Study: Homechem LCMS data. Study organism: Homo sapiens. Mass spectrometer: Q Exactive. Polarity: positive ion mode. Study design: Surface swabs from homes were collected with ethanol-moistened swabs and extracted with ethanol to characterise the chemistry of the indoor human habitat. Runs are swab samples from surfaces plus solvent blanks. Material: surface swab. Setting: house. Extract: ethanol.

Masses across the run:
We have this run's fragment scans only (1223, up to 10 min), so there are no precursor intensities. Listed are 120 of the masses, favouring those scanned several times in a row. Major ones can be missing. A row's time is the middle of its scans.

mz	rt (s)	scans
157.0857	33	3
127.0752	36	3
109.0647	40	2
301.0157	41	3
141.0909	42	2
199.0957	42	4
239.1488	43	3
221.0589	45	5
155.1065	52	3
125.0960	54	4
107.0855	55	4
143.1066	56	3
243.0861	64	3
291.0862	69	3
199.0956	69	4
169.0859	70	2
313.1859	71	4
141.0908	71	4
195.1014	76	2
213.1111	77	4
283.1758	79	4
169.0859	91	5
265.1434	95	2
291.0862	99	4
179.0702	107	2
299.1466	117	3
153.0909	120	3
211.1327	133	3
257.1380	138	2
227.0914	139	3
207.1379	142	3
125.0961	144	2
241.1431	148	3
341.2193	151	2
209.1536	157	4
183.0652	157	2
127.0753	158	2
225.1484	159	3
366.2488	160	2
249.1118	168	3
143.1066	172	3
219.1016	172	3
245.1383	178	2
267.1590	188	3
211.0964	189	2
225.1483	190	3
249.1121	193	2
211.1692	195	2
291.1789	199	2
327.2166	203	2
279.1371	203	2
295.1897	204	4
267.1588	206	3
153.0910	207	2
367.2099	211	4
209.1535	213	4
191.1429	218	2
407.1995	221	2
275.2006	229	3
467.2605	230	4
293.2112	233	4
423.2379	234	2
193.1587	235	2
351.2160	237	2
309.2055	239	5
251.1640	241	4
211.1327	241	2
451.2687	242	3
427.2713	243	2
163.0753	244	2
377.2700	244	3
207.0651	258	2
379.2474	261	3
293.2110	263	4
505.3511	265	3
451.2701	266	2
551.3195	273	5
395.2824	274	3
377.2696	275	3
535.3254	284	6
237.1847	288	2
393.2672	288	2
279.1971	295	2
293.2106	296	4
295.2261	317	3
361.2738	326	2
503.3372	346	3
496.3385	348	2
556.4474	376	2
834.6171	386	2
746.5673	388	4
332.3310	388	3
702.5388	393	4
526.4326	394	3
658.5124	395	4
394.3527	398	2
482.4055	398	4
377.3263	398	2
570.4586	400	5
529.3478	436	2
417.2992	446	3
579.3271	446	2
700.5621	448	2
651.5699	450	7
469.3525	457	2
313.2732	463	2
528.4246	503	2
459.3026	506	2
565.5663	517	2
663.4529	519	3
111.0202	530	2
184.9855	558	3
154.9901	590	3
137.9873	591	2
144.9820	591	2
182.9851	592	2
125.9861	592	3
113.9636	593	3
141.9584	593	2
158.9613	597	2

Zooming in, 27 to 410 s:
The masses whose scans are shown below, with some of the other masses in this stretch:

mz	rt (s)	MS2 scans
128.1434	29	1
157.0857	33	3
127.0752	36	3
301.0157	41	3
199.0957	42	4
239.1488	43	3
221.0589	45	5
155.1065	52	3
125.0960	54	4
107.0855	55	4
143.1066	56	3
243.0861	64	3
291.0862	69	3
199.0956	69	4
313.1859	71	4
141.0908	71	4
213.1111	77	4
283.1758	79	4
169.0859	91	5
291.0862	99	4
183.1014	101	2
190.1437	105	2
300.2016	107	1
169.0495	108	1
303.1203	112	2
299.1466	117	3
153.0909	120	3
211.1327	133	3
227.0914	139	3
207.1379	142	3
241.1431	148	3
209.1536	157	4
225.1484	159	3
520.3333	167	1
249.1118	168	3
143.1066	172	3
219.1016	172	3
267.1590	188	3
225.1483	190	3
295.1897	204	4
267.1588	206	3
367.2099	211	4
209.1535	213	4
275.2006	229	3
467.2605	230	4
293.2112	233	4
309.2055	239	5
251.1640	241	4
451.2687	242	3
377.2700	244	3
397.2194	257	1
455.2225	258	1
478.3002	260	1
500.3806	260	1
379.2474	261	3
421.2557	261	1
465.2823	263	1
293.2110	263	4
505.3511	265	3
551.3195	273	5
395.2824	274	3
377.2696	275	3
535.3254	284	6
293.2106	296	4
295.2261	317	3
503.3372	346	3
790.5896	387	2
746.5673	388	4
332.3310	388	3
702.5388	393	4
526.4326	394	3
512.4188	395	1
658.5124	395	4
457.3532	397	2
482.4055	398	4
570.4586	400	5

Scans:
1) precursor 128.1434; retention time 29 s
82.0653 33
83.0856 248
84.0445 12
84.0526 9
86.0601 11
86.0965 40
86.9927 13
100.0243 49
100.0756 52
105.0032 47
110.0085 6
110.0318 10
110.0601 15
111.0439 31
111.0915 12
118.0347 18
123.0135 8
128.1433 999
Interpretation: Ion C8H18N+, likely [M+H]+ of C8H17N; structure open. Estimated probability 0.75. Class: Organonitrogen compounds.
Fragment ions:
128.1433 = precursor
86.0965 = C5H12N+
83.0856 = C6H11+

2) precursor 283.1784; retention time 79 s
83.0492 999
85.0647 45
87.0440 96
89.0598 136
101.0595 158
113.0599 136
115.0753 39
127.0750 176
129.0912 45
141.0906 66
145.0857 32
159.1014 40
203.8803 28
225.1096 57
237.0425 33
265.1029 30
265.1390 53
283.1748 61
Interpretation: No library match. No formula scored well. By mass alone: 89.0598 C4H9O2+, 83.0492 C5H7O+.

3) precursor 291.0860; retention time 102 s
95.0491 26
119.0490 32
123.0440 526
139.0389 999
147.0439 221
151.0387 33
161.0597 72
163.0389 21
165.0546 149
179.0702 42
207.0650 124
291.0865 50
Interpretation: Putatively epicatechin (C15H14O6, [M+H]+): OC1Cc2c(O)cc(O)cc2OC1c1ccc(O)c(O)c1 The isomer 3`,4,4`,5,7-Pentahydroxyflavan (Oc1cc(O)c2c(c1)OC(c1ccc(O)c(O)c1)CC2O) fits about as well. (Phenylpropanoids and polyketides / Flavonoids).
Fragment ions:
291.0865 = precursor
207.0650 = C11H11O4+
179.0702 = C10H11O3+
165.0546 = C9H9O3+
163.0389 = C9H7O3+
161.0597 = C10H9O2+
151.0387 = C8H7O3+
147.0439 = C9H7O2+
139.0389 = C7H7O3+
123.0440 = C7H7O2+
119.0490 = C8H7O+
95.0491 = C6H7O+

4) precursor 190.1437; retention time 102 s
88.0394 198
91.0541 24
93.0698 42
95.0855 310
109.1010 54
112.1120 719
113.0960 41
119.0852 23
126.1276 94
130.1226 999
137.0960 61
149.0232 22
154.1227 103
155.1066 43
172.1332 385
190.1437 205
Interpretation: Ion C9H20NO3+, likely [M+H]+ of C9H19NO3; structure open. Estimated probability 0.99. Class: Carboxylic acids and derivatives.
Ranked candidates for C9H19NO3 [M+H]+:
0.19 CCCCCC(O)C(N)CC(=O)O (in silico)
0.03 CCCCC(O)CC(N)CC(=O)O (in silico)
0.78 not listed
Fragment ions:
190.1437 = precursor
172.1332 = C9H18NO2+
155.1066 = C9H15O2+
154.1227 = C9H16NO+
137.0960 = C9H13O+
130.1226 = C7H16NO+
126.1276 = C8H16N+
113.0960 = C7H13O+
112.1120 = C7H14N+
109.1010 = C8H13+
95.0855 = C7H11+
93.0698 = C7H9+
88.0394 = C3H6NO2+

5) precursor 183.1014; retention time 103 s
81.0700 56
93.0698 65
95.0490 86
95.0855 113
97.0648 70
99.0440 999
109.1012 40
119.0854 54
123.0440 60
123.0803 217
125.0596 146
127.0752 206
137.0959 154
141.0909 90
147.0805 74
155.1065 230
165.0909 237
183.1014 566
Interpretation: Composition C10H15O3+; not identified further. Estimated probability 1.00.
Fragment ions:
183.1014 = precursor
165.0909 = C10H13O2+
155.1065 = C9H15O2+
147.0805 = C10H11O+
141.0909 = C8H13O2+
137.0959 = C9H13O+
127.0752 = C7H11O2+
125.0596 = C7H9O2+
123.0803 = C8H11O+
123.0440 = C7H7O2+
119.0854 = C9H11+
99.0440 = C5H7O2+
97.0648 = C6H9O+
95.0855 = C7H11+
95.0490 = C6H7O+
93.0698 = C7H9+
81.0700 = C6H9+

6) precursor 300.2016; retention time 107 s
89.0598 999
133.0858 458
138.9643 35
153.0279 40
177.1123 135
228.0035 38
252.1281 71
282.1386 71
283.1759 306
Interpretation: C12H26O7, seen as [M+NH4]+; assigned to Hexaethylene glycol, OCCOCCOCCOCCOCCOCCO. Estimated probability 0.93. Class: Organooxygen compounds.
Ranked candidates for C12H26O7 [M+NH4]+:
0.93 Hexaethylene glycol, OCCOCCOCCOCCOCCOCCO
0.07 not listed
Fragment ions:
283.1759 = C12H27O7+
133.0858 = C6H13O3+ (*CCOCCOCCO)
89.0598 = C4H9O2+ (*CCOCCO)

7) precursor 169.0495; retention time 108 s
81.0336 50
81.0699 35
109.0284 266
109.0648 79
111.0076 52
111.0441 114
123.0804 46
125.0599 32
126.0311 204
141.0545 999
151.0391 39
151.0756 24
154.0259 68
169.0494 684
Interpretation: Composition C8H9O4+; not identified further. Estimated probability 1.00.
Fragment ions:
169.0494 = precursor
141.0545 = C7H9O3+
126.0311 = C6H6O3+•
111.0441 = C6H7O2+
111.0076 = C5H3O3+
109.0284 = C6H5O2+
81.0336 = C5H5O+

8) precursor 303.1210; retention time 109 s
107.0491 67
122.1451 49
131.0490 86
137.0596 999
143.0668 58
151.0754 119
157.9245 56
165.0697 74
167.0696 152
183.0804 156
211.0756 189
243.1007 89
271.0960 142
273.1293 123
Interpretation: Composition C17H19O5+; not identified further. Estimated probability 1.00.
Ranked candidates for C17H18O5 [M+H]+:
0.09 COc1cc(C2Oc3cc(OC)c(O)cc3C2C)ccc1O
0.08 Griffithane D, COC1=CC(=O)C(CCCc2ccc(O)c(OC)c2)=CC1=O
0.05 COC1=CC(=O)C(C(C)Cc2ccc(OC)c(O)c2)=CC1=O
0.78 not listed
Fragment ions:
271.0960 = C16H15O4+
243.1007 = C15H15O3+
211.0756 = C14H11O2+
183.0804 = C13H11O+
167.0696 = C9H11O3+
165.0697 = C13H9+
151.0754 = C9H11O2+
137.0596 = C8H9O2+
131.0490 = C9H7O+
107.0491 = C7H7O+

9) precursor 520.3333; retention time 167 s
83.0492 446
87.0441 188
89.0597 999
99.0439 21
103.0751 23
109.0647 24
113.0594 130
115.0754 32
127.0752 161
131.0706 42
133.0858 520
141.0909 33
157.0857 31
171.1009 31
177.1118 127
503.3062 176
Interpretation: Formula C22H46O12, ion [M+NH4]+. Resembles undecaethylene glycol (OCCOCCOCCOCCOCCOCCOCCOCCOCCOCCOCCO) but not peak for peak; possibly an isomer. Class: Organic oxygen compounds / Organooxygen compounds.
Fragment ions:
503.3062 = C22H47O12+
177.1118 = C8H17O4+
133.0858 = C6H13O3+
131.0706 = C6H11O3+
89.0597 = C4H9O2+
87.0441 = C4H7O2+

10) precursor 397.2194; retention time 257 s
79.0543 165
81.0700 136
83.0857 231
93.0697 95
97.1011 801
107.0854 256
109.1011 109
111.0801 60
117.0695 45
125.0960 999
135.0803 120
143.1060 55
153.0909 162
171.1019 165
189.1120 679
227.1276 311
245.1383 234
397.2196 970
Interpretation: Ion formula probably C19H34NaO7+. This ion alone may not settle the call. Estimated probability 0.78.
Fragment ions:
397.2196 = precursor
245.1383 = C12H21O5+
227.1276 = C12H19O4+
189.1120 = C9H17O4+
171.1019 = C9H15O3+
153.0909 = C9H13O2+
143.1060 = C8H15O2+
135.0803 = C9H11O+
125.0960 = C8H13O+
117.0695 = C9H9+
111.0801 = C7H11O+
109.1011 = C8H13+
107.0854 = C8H11+
97.1011 = C7H13+
93.0697 = C7H9+
83.0857 = C6H11+
81.0700 = C6H9+
79.0543 = C6H7+

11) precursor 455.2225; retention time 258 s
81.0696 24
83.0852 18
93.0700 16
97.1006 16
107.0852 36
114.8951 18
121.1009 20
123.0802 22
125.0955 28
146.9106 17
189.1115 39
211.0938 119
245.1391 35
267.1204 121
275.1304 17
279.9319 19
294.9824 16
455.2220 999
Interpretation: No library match. No formula scored well. By mass alone: 123.0802 C8H11O+, 121.1009 C9H13+, 107.0852 C8H11+, 97.1006 C7H13+, 93.0700 C7H9+, 83.0852 C6H11+, 81.0696 C6H9+.

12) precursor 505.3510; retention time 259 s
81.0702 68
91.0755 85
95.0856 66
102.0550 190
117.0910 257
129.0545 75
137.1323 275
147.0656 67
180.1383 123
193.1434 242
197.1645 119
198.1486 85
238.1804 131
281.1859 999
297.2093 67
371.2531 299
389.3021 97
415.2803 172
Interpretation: Ion formula probably C30H49O6+. This spectrum alone may not be enough to confirm it.

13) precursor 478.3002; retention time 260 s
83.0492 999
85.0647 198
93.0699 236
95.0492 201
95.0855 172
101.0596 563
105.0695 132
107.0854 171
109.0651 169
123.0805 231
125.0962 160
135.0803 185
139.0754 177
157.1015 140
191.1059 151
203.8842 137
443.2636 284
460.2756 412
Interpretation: Ion C23H44NO9+, likely [M+NH4]+ of C23H40O9; structure open. Estimated probability 0.83.
Fragment ions:
443.2636 = C23H39O8+
191.1059 = C12H15O2+
157.1015 = C12H13+
139.0754 = C8H11O2+
135.0803 = C9H11O+
125.0962 = C8H13O+
123.0805 = C8H11O+
109.0651 = C7H9O+
107.0854 = C8H11+
105.0695 = C8H9+
101.0596 = C5H9O2+
95.0855 = C7H11+
95.0492 = C6H7O+
93.0699 = C7H9+
85.0647 = C5H9O+
83.0492 = C5H7O+

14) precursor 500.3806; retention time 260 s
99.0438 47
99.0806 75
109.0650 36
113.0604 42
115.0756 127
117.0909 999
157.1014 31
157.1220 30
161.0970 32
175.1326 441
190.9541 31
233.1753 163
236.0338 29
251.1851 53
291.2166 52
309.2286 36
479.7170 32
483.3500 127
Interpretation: Likely PPG (8), CC(O)COC(C)COC(C)COC(C)COC(C)COC(C)COC(C)COC(C)CO (C24H50O9, [M+NH4]+). Estimated probability 0.76. Class: Organooxygen compounds.
Ranked candidates for C24H50O9 [M+NH4]+:
0.76 PPG (8), CC(O)COC(C)COC(C)COC(C)COC(C)COC(C)COC(C)COC(C)CO
0.05 OCCCOCCCOCCCOCCCOCCCOCCCOCCCOCCCO
0.04 CC(O)COC(C)COC(C)COC(C)COCC(C)OCC(C)OCC(C)OCC(C)O
0.15 not listed
Fragment ions:
251.1851 = C12H27O5+
233.1753 = C12H25O4+
175.1326 = C9H19O3+
117.0909 = C6H13O2+
115.0756 = C6H11O2+
113.0604 = C6H9O2+
99.0806 = C6H11O+
99.0438 = C5H7O2+

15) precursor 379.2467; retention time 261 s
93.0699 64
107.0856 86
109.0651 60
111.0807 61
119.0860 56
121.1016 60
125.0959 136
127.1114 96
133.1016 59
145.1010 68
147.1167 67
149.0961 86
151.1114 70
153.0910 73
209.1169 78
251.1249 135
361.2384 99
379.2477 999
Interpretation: Ion C22H35O5+, likely [M+H]+ of C22H34O5; structure open. Estimated probability 0.79.
Fragment ions:
379.2477 = precursor
361.2384 = C22H33O4+
209.1169 = C12H17O3+
153.0910 = C9H13O2+
151.1114 = C10H15O+
149.0961 = C10H13O+
147.1167 = C11H15+
145.1010 = C11H13+
133.1016 = C10H13+
127.1114 = C8H15O+
125.0959 = C8H13O+
121.1016 = C9H13+
119.0860 = C9H11+
111.0807 = C7H11O+
109.0651 = C7H9O+
107.0856 = C8H11+
93.0699 = C7H9+

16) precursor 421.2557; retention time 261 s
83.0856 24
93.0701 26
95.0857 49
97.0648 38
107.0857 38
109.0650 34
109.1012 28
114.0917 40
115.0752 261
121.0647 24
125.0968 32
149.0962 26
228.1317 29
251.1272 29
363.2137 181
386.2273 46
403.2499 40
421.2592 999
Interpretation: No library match. No formula scored well. By mass alone: 149.0962 C10H13O+, 121.0647 C8H9O+, 115.0752 C6H11O2+, 114.0917 C6H12NO+, 109.1012 C8H13+, 109.0650 C7H9O+, 107.0857 C8H11+, 97.0648 C6H9O+, 95.0857 C7H11+, 93.0701 C7H9+, 83.0856 C6H11+.

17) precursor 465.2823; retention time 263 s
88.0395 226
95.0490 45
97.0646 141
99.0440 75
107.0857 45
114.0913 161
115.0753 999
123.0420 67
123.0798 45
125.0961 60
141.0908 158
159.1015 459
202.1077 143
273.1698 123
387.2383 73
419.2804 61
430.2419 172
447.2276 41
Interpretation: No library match. No formula scored well. By mass alone: 159.1015 C8H15O3+, 141.0908 C8H13O2+, 125.0961 C8H13O+, 115.0753 C6H11O2+, 114.0913 C6H12NO+, 99.0440 C5H7O2+, 97.0646 C6H9O+, 88.0395 C3H6NO2+.

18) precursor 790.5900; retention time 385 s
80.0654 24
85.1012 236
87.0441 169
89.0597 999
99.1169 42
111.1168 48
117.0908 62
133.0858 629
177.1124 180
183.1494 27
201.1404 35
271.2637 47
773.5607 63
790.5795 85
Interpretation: Ion C39H84NO14+, likely [M+NH4]+ of C39H80O14; structure open. Estimated probability 0.84.
Ranked candidates for C39H80O14 [M+NH4]+:
0.45 CCCCCCCCCCCCCOCCOCCOCCOCCOCCOCCOCCOCCOCCOCCOCCOCCOCCO
0.05 CC(C)CCCCCCCCCCOCCOCCOCCOCCOCCOCCOCCOCCOCCOCCOCCOCCOCCO
0.50 not listed
Fragment ions:
790.5795 = precursor
773.5607 = C39H81O14+
271.2637 = C17H35O2+
177.1124 = C8H17O4+
133.0858 = C6H13O3+
117.0908 = C6H13O2+
111.1168 = C8H15+
99.1169 = C7H15+
89.0597 = C4H9O2+
87.0441 = C4H7O2+
85.1012 = C6H13+

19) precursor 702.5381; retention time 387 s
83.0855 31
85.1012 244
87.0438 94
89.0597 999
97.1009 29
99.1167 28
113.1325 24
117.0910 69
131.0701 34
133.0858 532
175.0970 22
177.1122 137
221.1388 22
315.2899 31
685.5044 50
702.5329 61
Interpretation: Ion C35H76NO12+, likely [M+NH4]+ of C35H72O12; structure open. Estimated probability 0.80. Class: Organooxygen compounds.
Ranked candidates for C35H72O12 [M+NH4]+:
0.47 CCCCCCCCCCCCCOCCOCCOCCOCCOCCOCCOCCOCCOCCOCCOCCO
0.04 CC(C)CCCCCCCCCCOCCOCCOCCOCCOCCOCCOCCOCCOCCOCCOCCO
0.49 not listed
Fragment ions:
702.5329 = precursor
177.1122 = C8H17O4+
133.0858 = C6H13O3+
117.0910 = C6H13O2+
89.0597 = C4H9O2+
87.0438 = C4H7O2+
85.1012 = C6H13+

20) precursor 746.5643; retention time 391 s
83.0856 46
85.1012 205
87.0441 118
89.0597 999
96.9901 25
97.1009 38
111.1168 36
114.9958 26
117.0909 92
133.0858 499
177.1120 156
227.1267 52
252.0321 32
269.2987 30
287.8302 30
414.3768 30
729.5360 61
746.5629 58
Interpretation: Ion formula probably C37H80NO13+. This scan alone may not settle the call. Estimated probability 0.66.
Ranked candidates for C37H76O13 [M+NH4]+:
0.13 CCCCCCCCCCCCCOCCOCCOCCOCCOCCOCCOCCOCCOCCOCCOCCOCCO
0.87 not listed
Fragment ions:
746.5629 = precursor
729.5360 = C37H77O13+
227.1267 = C12H19O4+
177.1120 = C8H17O4+
133.0858 = C6H13O3+
117.0909 = C6H13O2+
89.0597 = C4H9O2+
87.0441 = C4H7O2+
85.1012 = C6H13+
83.0856 = C6H11+

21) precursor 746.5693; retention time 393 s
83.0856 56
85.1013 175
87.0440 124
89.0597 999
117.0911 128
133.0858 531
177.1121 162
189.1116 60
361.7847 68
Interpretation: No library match. No formula scored well. By mass alone: 133.0858 C6H13O3+, 117.0911 C6H13O2+, 89.0597 C4H9O2+, 87.0440 C4H7O2+, 85.1013 C6H13+, 83.0856 C6H11+. Often a marker: 133.0858 (polyethylene glycol unit), 89.0597 (polyethylene glycol unit); isomers are possible.

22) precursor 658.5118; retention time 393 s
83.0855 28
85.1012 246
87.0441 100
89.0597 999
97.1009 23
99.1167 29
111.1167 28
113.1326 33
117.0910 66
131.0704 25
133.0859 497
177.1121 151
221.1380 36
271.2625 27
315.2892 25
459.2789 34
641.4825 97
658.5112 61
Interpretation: Tentatively C13-Alcohol-10-ethoxylate, CCCCCCCCCCCCCOCCOCCOCCOCCOCCOCCOCCOCCOCCOCCO or a related isomer (C33H68O11, [M+NH4]+). Estimated probability 0.52. Class: Organooxygen compounds.
Ranked candidates for C33H68O11 [M+NH4]+:
0.41 C13-Alcohol-10-ethoxylate, CCCCCCCCCCCCCOCCOCCOCCOCCOCCOCCOCCOCCOCCOCCO
0.05 CC(C)CCCCCCCCCCOCCOCCOCCOCCOCCOCCOCCOCCOCCOCCO
0.54 not listed
Fragment ions:
658.5112 = precursor
641.4825 = C33H69O11+
177.1121 = C8H17O4+
133.0859 = C6H13O3+
117.0910 = C6H13O2+
89.0597 = C4H9O2+
87.0441 = C4H7O2+
85.1012 = C6H13+

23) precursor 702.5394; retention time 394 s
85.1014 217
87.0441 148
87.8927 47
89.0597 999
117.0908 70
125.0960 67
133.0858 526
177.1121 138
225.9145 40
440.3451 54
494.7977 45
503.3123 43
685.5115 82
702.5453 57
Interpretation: Ion C35H76NO12+, likely [M+NH4]+ of C35H72O12; structure open. Estimated probability 0.79.
Ranked candidates for C35H72O12 [M+NH4]+:
0.47 CCCCCCCCCCCCCOCCOCCOCCOCCOCCOCCOCCOCCOCCOCCOCCO
0.04 CC(C)CCCCCCCCCCOCCOCCOCCOCCOCCOCCOCCOCCOCCOCCOCCO
0.49 not listed
Fragment ions:
685.5115 = C35H73O12+
177.1121 = C8H17O4+
133.0858 = C6H13O3+
125.0960 = C8H13O+
117.0908 = C6H13O2+
89.0597 = C4H9O2+
87.0441 = C4H7O2+
85.1014 = C6H13+

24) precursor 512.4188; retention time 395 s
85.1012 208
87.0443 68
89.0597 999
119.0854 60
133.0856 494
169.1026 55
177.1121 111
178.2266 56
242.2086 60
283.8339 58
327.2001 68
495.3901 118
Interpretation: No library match. No formula scored well. By mass alone: 133.0856 C6H13O3+, 119.0854 C9H11+, 89.0597 C4H9O2+, 87.0443 C4H7O2+, 85.1012 C6H13+. Often a marker: 133.0856 (polyethylene glycol unit), 89.0597 (polyethylene glycol unit); isomers are possible.

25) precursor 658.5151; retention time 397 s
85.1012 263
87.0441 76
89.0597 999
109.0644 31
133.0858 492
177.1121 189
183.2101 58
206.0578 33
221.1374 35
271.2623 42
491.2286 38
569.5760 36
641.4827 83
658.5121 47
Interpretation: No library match. No formula scored well. By mass alone: 133.0858 C6H13O3+, 89.0597 C4H9O2+, 87.0441 C4H7O2+, 85.1012 C6H13+. Often a marker: 133.0858 (polyethylene glycol unit), 89.0597 (polyethylene glycol unit); isomers are possible.

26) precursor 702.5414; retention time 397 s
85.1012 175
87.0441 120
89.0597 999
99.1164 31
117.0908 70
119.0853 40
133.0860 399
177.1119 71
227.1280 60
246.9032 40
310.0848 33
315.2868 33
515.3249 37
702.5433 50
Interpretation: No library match. No formula scored well. By mass alone: 133.0860 C6H13O3+, 117.0908 C6H13O2+, 89.0597 C4H9O2+, 87.0441 C4H7O2+, 85.1012 C6H13+. Often a marker: 133.0860 (polyethylene glycol unit), 89.0597 (polyethylene glycol unit); isomers are possible.

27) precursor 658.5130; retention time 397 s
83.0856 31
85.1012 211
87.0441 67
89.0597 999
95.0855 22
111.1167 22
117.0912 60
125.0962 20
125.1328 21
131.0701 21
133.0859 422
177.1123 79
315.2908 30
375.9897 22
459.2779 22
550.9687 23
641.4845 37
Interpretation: Tentatively C13-Alcohol-10-ethoxylate, CCCCCCCCCCCCCOCCOCCOCCOCCOCCOCCOCCOCCOCCOCCO or a related isomer (C33H68O11, [M+NH4]+). Estimated probability 0.52. Class: Organooxygen compounds.
Ranked candidates for C33H68O11 [M+NH4]+:
0.41 C13-Alcohol-10-ethoxylate, CCCCCCCCCCCCCOCCOCCOCCOCCOCCOCCOCCOCCOCCOCCO
0.05 CC(C)CCCCCCCCCCOCCOCCOCCOCCOCCOCCOCCOCCOCCOCCO
0.54 not listed
Fragment ions:
177.1123 = C8H17O4+
133.0859 = C6H13O3+
117.0912 = C6H13O2+
89.0597 = C4H9O2+
87.0441 = C4H7O2+
85.1012 = C6H13+

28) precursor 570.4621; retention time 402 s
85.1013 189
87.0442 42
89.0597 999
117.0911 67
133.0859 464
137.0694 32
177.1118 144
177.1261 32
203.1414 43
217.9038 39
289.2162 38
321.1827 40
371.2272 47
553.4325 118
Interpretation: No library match. No formula scored well. By mass alone: 133.0859 C6H13O3+, 117.0911 C6H13O2+, 89.0597 C4H9O2+, 85.1013 C6H13+. Often a marker: 133.0859 (polyethylene glycol unit), 89.0597 (polyethylene glycol unit); isomers are possible.

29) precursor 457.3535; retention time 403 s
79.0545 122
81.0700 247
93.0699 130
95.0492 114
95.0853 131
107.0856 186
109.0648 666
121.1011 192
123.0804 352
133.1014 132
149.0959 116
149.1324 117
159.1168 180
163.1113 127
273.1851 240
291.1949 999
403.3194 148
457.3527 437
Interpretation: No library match. Candidate ion formulas, none certain: C27H45N4O2+ 0.41. By mass alone: 163.1113 C11H15O+, 159.1168 C12H15+, 149.1324 C11H17+, 149.0959 C10H13O+, 133.1014 C10H13+, 123.0804 C8H11O+, 121.1011 C9H13+, 109.0648 C7H9O+, 107.0856 C8H11+, 95.0853 C7H11+, 95.0492 C6H7O+, 93.0699 C7H9+, 81.0700 C6H9+, 79.0545 C6H7+.

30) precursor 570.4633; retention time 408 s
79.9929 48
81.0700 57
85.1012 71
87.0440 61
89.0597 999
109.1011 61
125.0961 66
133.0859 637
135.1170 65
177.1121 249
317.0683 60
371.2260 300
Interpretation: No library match. No formula scored well. By mass alone: 135.1170 C10H15+, 133.0859 C6H13O3+, 125.0961 C8H13O+, 109.1011 C8H13+, 89.0597 C4H9O2+, 87.0440 C4H7O2+, 85.1012 C6H13+, 81.0700 C6H9+. Often a marker: 133.0859 (polyethylene glycol unit), 89.0597 (polyethylene glycol unit); isomers are possible.

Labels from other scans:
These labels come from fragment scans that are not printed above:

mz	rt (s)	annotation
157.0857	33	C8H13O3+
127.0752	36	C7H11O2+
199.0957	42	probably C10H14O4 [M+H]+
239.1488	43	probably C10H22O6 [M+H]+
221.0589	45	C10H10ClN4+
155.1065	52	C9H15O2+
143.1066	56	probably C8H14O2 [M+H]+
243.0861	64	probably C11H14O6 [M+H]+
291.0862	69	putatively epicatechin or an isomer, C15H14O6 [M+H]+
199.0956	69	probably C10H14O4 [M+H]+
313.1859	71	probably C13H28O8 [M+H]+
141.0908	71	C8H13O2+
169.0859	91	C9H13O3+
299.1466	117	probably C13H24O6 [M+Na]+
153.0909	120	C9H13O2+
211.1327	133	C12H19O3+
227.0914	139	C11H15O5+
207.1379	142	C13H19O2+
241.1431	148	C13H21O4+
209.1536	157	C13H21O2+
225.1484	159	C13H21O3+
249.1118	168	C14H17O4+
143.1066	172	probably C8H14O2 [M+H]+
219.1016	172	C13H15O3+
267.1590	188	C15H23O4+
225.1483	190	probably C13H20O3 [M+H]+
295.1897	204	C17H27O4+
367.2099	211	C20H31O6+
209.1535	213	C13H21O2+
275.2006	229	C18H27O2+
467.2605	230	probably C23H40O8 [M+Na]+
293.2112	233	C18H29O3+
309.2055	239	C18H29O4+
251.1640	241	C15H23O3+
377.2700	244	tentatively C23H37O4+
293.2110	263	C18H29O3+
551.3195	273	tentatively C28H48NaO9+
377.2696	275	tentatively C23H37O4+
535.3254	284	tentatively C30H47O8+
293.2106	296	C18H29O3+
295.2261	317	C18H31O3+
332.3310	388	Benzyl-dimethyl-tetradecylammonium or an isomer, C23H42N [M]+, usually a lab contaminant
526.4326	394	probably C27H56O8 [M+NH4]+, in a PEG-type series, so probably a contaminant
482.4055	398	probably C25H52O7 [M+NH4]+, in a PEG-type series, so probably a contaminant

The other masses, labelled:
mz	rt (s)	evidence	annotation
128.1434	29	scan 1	probably C8H17N [M+H]+
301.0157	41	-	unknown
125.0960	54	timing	probably [M+H-H2O]+ of the molecule that gives 143.1066 (C8H14O2)
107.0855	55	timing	probably [M+H-2H2O]+ of the molecule that gives 143.1066 (C8H14O2)
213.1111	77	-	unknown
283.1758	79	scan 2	unknown
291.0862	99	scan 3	putatively epicatechin or an isomer, C15H14O6 [M+H]+
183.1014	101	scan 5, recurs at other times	C10H15O3+ (perhaps background, or a peak's tail)
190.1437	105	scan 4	probably C9H19NO3 [M+H]+
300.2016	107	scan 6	Hexaethylene glycol, C12H26O7 [M+NH4]+, usually a lab contaminant
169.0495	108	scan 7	C8H9O4+
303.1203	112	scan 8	C17H19O5+
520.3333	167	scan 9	tentatively undecaethylene glycol or an isomer, C22H46O12 [M+NH4]+, usually a lab contaminant
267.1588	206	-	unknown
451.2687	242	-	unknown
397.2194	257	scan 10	tentatively C19H34NaO7+
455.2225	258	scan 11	unknown
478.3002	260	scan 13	probably C23H40O9 [M+NH4]+
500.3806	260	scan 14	likely PPG (8), C24H50O9 [M+NH4]+, usually a lab contaminant
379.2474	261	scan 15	probably C22H34O5 [M+H]+
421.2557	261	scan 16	unknown
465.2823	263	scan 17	unknown
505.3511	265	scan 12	tentatively C30H49O6+
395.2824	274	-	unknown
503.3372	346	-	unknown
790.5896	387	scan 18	probably C39H80O14 [M+NH4]+
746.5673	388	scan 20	tentatively C37H80NO13+
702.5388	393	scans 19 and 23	probably C35H72O12 [M+NH4]+
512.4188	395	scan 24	unknown
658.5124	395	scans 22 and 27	tentatively C13-Alcohol-10-ethoxylate or an isomer, C33H68O11 [M+NH4]+, usually a lab contaminant
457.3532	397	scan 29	unknown
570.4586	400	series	likely a PEG-type polymer or detergent, one of a series with steps of C2H4O

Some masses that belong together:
- At 56 s, 3 masses probably come from one molecule, C8H14O2: 143.1066 [M+H]+, 125.0960 [M+H-H2O]+ and 107.0855 [M+H-2H2O]+.